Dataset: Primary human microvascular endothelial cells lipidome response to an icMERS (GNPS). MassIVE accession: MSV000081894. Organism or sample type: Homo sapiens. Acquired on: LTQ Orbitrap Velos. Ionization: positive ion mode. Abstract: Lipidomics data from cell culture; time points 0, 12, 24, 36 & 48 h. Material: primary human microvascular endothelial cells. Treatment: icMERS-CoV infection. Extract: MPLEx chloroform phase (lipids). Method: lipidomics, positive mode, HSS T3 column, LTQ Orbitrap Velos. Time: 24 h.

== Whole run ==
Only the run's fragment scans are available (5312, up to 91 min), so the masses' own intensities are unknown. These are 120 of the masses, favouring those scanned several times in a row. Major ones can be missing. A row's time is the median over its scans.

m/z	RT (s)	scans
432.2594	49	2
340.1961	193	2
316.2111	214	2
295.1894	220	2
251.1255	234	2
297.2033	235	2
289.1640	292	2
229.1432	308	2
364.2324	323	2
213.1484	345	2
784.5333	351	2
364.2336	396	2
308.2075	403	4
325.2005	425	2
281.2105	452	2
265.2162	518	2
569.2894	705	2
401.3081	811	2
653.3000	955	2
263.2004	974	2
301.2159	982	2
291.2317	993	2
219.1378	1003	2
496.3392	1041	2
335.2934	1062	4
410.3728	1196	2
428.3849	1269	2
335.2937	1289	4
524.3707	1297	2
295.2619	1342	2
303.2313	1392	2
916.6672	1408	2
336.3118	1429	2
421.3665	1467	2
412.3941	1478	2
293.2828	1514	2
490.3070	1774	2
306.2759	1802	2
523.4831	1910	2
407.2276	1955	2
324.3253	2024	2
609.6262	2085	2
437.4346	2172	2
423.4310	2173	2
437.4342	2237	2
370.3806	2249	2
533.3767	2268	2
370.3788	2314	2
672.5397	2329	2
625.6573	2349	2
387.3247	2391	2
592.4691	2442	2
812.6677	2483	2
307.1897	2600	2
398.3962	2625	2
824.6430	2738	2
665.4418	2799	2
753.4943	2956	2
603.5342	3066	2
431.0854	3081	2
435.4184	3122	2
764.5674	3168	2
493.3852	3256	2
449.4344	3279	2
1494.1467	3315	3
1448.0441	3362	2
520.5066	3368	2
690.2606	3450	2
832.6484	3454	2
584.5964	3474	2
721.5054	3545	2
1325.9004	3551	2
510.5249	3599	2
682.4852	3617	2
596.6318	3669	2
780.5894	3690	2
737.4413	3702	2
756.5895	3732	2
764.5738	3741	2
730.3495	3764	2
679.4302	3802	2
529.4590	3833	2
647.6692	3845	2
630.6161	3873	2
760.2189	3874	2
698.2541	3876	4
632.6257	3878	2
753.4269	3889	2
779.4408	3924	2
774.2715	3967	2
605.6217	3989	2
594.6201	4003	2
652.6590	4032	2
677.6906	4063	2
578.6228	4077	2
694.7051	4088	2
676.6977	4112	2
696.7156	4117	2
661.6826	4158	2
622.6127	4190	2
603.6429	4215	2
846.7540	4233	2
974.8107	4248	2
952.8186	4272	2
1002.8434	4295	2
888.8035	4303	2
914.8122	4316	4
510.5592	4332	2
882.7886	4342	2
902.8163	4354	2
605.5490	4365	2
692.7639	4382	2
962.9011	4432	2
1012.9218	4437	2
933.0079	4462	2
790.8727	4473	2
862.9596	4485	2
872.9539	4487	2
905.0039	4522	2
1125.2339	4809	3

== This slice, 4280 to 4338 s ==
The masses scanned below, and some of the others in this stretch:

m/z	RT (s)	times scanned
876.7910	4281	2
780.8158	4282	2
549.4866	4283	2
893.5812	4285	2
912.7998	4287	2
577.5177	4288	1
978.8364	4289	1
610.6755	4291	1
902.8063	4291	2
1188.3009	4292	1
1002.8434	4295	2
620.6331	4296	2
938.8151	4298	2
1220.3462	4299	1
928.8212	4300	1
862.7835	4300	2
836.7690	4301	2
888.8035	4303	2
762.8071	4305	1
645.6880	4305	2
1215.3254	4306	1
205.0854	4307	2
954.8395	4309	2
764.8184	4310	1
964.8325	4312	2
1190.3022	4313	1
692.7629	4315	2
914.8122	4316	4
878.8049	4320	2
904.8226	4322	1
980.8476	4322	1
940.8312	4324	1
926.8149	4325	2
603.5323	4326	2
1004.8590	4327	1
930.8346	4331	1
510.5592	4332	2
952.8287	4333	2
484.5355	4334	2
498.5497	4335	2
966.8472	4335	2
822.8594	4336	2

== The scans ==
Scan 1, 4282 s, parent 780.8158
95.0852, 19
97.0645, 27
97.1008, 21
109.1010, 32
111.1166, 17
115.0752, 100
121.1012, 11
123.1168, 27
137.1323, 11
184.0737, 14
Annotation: Low-mass fragments fit 137.1323 C10H17+, 123.1168 C9H15+, 121.1012 C9H13+, 115.0752 C6H11O2+, 111.1166 C8H15+, 109.1010 C8H13+, 97.1008 C7H13+, 95.0852 C7H11+. No formula scored well. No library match.

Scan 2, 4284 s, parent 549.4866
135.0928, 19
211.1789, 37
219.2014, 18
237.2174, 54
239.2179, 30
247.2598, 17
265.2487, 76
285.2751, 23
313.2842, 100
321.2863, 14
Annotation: Ion formula probably C35H65O4+.

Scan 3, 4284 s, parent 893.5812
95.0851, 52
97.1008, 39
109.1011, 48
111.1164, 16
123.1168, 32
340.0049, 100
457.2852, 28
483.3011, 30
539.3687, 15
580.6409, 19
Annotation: Low-mass fragments fit 123.1168 C9H15+, 111.1164 C8H15+, 109.1011 C8H13+, 97.1008 C7H13+, 95.0851 C7H11+. No formula scored well. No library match.

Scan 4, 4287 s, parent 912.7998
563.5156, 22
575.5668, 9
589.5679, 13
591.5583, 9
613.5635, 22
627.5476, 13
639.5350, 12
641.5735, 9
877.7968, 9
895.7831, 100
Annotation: The ion is C58H106NO6+.

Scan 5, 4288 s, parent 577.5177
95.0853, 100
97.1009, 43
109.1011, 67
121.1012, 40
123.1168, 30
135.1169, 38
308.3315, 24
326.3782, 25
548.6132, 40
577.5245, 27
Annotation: Likely formula C37H70O5 ([M+H-H2O]+, ion C37H69O4+). Estimated probability 0.90. Class: Glycerolipids.
Annotated peaks: 95.0853 = C7H11+; 97.1009 = C7H13+; 109.1011 = C8H13+; 121.1012 = C9H13+; 123.1168 = C9H15+; 135.1169 = C10H15+; 577.5245 = precursor

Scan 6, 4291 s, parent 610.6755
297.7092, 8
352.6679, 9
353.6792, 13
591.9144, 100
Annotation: Reads as inorganic or metal-containing ion. Estimated probability 0.65.

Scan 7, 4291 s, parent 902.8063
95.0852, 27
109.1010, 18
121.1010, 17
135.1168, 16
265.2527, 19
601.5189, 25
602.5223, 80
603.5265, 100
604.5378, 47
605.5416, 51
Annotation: Low-mass fragments fit 135.1168 C10H15+, 121.1010 C9H13+, 109.1010 C8H13+, 95.0852 C7H11+. No formula scored well. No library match.

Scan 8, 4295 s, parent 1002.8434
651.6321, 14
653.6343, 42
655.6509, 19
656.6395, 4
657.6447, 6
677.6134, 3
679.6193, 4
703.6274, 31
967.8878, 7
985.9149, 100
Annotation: Ion formula probably C65H112NO6+.

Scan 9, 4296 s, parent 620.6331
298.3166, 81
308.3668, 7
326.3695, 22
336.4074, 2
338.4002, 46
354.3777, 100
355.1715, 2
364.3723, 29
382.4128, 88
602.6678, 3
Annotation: The ion is C41H82NO2+. A better scan would help confirm this. Some main peaks are unassigned, so the spectrum may be mixed.

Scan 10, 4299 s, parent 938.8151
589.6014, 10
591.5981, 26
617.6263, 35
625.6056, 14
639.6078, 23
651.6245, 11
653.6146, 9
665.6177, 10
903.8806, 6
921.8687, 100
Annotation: Ion formula probably C60H108NO6+.

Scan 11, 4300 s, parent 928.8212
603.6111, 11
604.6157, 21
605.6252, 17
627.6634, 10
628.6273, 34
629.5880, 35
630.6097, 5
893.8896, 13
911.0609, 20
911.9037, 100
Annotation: Ion formula probably C59H108NO6+. What was isolated is the M+2 isotope of that ion.

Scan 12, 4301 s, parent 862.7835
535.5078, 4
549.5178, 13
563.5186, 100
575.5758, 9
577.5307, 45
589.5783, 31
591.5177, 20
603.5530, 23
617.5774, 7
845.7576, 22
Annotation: Ion formula probably C54H104NO6+.

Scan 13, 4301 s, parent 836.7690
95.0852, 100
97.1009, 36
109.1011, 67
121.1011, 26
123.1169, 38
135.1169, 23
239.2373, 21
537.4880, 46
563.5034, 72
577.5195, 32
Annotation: triacylglycerol; TG 49:1; C52H98O6; [M+NH4]+. Only the total of carbons and double bonds is known.
Annotated peaks: 95.0852 = C7H11+; 97.1009 = C7H13+; 109.1011 = C8H13+; 121.1011 = C9H13+; 123.1169 = C9H15+; 135.1169 = C10H15+; 239.2373 = C16H31O+; 537.4880 = C34H65O4+; 563.5034 = C36H67O4+; 577.5195 = C37H69O4+

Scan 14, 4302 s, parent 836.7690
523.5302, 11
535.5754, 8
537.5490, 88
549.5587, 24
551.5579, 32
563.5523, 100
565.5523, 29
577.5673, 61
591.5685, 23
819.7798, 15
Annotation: The ion is C52H102NO6+. A better scan would help confirm this.

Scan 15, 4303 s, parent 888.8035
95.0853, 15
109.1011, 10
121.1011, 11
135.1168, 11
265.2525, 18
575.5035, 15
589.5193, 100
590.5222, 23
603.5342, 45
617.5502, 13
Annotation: Level 3: TG 53:3 | C56H102O6 | [M+NH4]+.
Annotated peaks: 95.0853 = C7H11+; 109.1011 = C8H13+; 121.1011 = C9H13+; 135.1168 = C10H15+; 265.2525 = C18H33O+; 575.5035 = C37H67O4+; 589.5193 = C38H69O4+; 603.5342 = C39H71O4+; 617.5502 = C40H73O4+

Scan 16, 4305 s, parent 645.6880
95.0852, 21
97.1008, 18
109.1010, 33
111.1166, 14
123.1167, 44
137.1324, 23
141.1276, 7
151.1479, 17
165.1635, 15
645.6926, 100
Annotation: Low-mass fragments fit 165.1635 C12H21+, 151.1479 C11H19+, 141.1276 C9H17O+, 137.1324 C10H17+, 123.1167 C9H15+, 111.1166 C8H15+, 109.1010 C8H13+, 97.1008 C7H13+, 95.0852 C7H11+. Formula candidates: C45H89O+, score 0.39. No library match.

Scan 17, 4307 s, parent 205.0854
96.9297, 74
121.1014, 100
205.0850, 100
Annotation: Ion formula probably C12H13O3+. A better scan would help confirm this. Estimated probability 0.73.
Annotated peaks: 121.1014 = C9H13+ (loss of C3O3); 205.0850 = precursor

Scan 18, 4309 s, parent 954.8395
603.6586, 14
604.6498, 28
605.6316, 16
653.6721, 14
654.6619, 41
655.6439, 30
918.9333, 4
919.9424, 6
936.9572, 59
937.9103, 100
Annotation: Ion formula probably C61H110NO6+. What was isolated is the M+2 isotope of that ion.

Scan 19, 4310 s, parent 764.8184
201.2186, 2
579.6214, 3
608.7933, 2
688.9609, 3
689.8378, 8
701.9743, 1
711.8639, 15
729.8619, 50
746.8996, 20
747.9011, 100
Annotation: Ion formula probably C51H106NO2+. A better scan would help confirm this. Some main peaks are unassigned, so the spectrum may be mixed.

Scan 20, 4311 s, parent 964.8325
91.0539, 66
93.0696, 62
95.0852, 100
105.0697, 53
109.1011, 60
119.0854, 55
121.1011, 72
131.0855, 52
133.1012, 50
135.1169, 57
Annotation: Likely formula C62H106O6 ([M+NH4]+, ion C62H110NO6+). Estimated probability 0.97. Class: Glycerolipids.
Annotated peaks: 91.0539 = C7H7+; 93.0696 = C7H9+; 95.0852 = C7H11+; 105.0697 = C8H9+; 109.1011 = C8H13+; 119.0854 = C9H11+; 121.1011 = C9H13+; 131.0855 = C10H11+; 133.1012 = C10H13+; 135.1169 = C10H15+

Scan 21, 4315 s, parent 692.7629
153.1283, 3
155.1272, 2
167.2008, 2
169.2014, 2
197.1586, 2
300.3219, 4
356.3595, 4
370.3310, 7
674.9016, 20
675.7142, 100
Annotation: Reads as inorganic or metal-containing ion. A better scan would help confirm this. Estimated probability 0.78.

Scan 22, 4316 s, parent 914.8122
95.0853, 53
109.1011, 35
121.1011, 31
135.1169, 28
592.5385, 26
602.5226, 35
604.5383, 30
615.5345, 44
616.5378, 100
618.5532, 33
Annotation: [M+NH4]+ of TG 55:4, C58H104O6 (rule-based lipid annotation).
Annotated peaks: 95.0853 = C7H11+; 109.1011 = C8H13+; 121.1011 = C9H13+; 135.1169 = C10H15+; 615.5345 = C40H71O4+

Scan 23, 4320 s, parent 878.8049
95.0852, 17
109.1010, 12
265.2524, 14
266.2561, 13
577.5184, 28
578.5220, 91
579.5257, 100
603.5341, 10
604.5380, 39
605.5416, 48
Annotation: Low-mass fragments fit 109.1010 C8H13+, 95.0852 C7H11+. No formula scored well. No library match.

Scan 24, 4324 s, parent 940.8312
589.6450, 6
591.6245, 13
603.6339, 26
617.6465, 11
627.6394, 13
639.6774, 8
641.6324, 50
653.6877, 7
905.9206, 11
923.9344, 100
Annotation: The ion is C60H110NO6+. A better scan would help confirm this.

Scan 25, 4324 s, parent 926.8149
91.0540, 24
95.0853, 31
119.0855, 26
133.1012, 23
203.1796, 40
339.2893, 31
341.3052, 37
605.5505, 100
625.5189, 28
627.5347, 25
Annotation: Level 3: TG 56:5 | C59H104O6 | [M+NH4]+.
Annotated peaks: 91.0540 = C7H7+; 95.0853 = C7H11+; 119.0855 = C9H11+; 133.1012 = C10H13+; 203.1796 = C15H23+; 339.2893 = C21H39O3+; 341.3052 = C21H41O3+; 605.5505 = C39H73O4+; 625.5189 = C41H69O4+; 627.5347 = C41H71O4+

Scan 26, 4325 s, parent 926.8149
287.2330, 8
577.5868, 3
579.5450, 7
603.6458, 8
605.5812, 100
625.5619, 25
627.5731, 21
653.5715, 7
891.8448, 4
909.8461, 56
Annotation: Ion formula probably C59H108NO6+. A better scan would help confirm this.

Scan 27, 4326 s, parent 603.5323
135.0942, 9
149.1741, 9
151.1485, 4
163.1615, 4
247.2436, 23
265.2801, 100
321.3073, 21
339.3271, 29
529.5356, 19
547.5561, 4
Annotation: Ion formula probably C39H71O4+. A better scan would help confirm this.

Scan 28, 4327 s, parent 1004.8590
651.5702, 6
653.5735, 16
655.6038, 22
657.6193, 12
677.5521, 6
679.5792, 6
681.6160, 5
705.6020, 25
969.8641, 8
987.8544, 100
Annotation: Ion formula probably C65H114NO6+.

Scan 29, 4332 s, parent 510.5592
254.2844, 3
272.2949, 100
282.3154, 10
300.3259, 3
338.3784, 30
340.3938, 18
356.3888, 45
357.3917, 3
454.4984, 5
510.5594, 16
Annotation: Likely formula C34H72NO ([M]+, ion C34H72NO+). Estimated probability 0.77.
Annotated peaks: 272.2949 = C17H38NO+; 282.3154 = C19H40N+; 338.3784 = C23H48N+; 340.3938 = C23H50N+; 356.3888 = C23H50NO+; 454.4984 = C30H64NO+ (loss of C4H8); 510.5594 = precursor
Candidates for C34H72NO [M]+, with the chance of each: CCCCCCCCCCCCCCCCC[N+](CCO)(CCCC)CCCCCCCCCCC (in silico) 0.14; not listed 0.86

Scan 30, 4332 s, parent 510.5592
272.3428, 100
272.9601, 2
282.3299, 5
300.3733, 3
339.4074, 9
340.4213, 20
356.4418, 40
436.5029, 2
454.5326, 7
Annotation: The ion is C34H72NO+. A better scan would help confirm this. Some main peaks are unassigned, so the spectrum may be mixed.

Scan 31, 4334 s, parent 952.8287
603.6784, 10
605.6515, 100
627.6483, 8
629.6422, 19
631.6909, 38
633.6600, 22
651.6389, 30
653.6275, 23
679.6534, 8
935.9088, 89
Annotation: Ion formula probably C61H110NO6+. A better scan would help confirm this.

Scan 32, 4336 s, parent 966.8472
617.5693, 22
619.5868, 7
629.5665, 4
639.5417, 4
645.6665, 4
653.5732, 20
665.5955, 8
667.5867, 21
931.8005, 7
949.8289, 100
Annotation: Ion formula probably C62H112NO6+.

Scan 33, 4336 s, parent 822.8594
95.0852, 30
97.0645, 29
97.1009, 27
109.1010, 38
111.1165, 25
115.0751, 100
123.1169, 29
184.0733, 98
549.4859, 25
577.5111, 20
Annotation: Low-mass fragments fit 123.1169 C9H15+, 111.1165 C8H15+, 109.1010 C8H13+, 97.1009 C7H13+, 95.0852 C7H11+. No formula scored well. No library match.

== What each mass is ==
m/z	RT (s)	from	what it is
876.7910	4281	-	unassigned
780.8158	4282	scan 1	unassigned
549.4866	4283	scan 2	tentatively C35H65O4+
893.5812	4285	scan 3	unassigned
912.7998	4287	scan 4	probably C58H106NO6+
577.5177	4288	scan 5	probably C37H70O5 [M+H-H2O]+
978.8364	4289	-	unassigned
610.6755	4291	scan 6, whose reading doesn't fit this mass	unassigned
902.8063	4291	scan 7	unassigned
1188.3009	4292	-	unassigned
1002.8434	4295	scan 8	tentatively C65H112NO6+
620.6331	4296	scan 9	probably C41H82NO2+ (the spectrum may be mixed)
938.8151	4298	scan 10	tentatively C60H108NO6+
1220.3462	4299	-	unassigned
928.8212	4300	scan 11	perhaps an isotope peak of C59H108NO6+
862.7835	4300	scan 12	tentatively C54H104NO6+
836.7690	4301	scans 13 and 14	TG 49:1, C52H98O6 [M+NH4]+
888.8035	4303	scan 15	TG 53:3, C56H102O6 [M+NH4]+
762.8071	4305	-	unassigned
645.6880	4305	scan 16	unassigned
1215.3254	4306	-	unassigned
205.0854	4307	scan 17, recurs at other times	tentatively C12H13O3+ (perhaps background, or a peak's tail)
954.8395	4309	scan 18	perhaps an isotope peak of C61H110NO6+
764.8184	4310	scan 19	tentatively C51H106NO2+ (the spectrum may be mixed)
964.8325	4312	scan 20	probably C62H106O6 [M+NH4]+
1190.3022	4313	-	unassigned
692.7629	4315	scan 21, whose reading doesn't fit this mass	unassigned
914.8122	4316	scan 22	TG 55:4, C58H104O6 [M+NH4]+
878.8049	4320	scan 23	unassigned
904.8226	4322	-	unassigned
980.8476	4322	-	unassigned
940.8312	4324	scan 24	probably C60H110NO6+
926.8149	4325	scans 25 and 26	TG 56:5, C59H104O6 [M+NH4]+
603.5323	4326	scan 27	tentatively C39H71O4+
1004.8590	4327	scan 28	tentatively C65H114NO6+
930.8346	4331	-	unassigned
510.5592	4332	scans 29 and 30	probably C34H72NO [M]+
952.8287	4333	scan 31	tentatively C61H110NO6+
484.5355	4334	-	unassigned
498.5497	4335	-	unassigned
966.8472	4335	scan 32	tentatively C62H112NO6+
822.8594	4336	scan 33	unassigned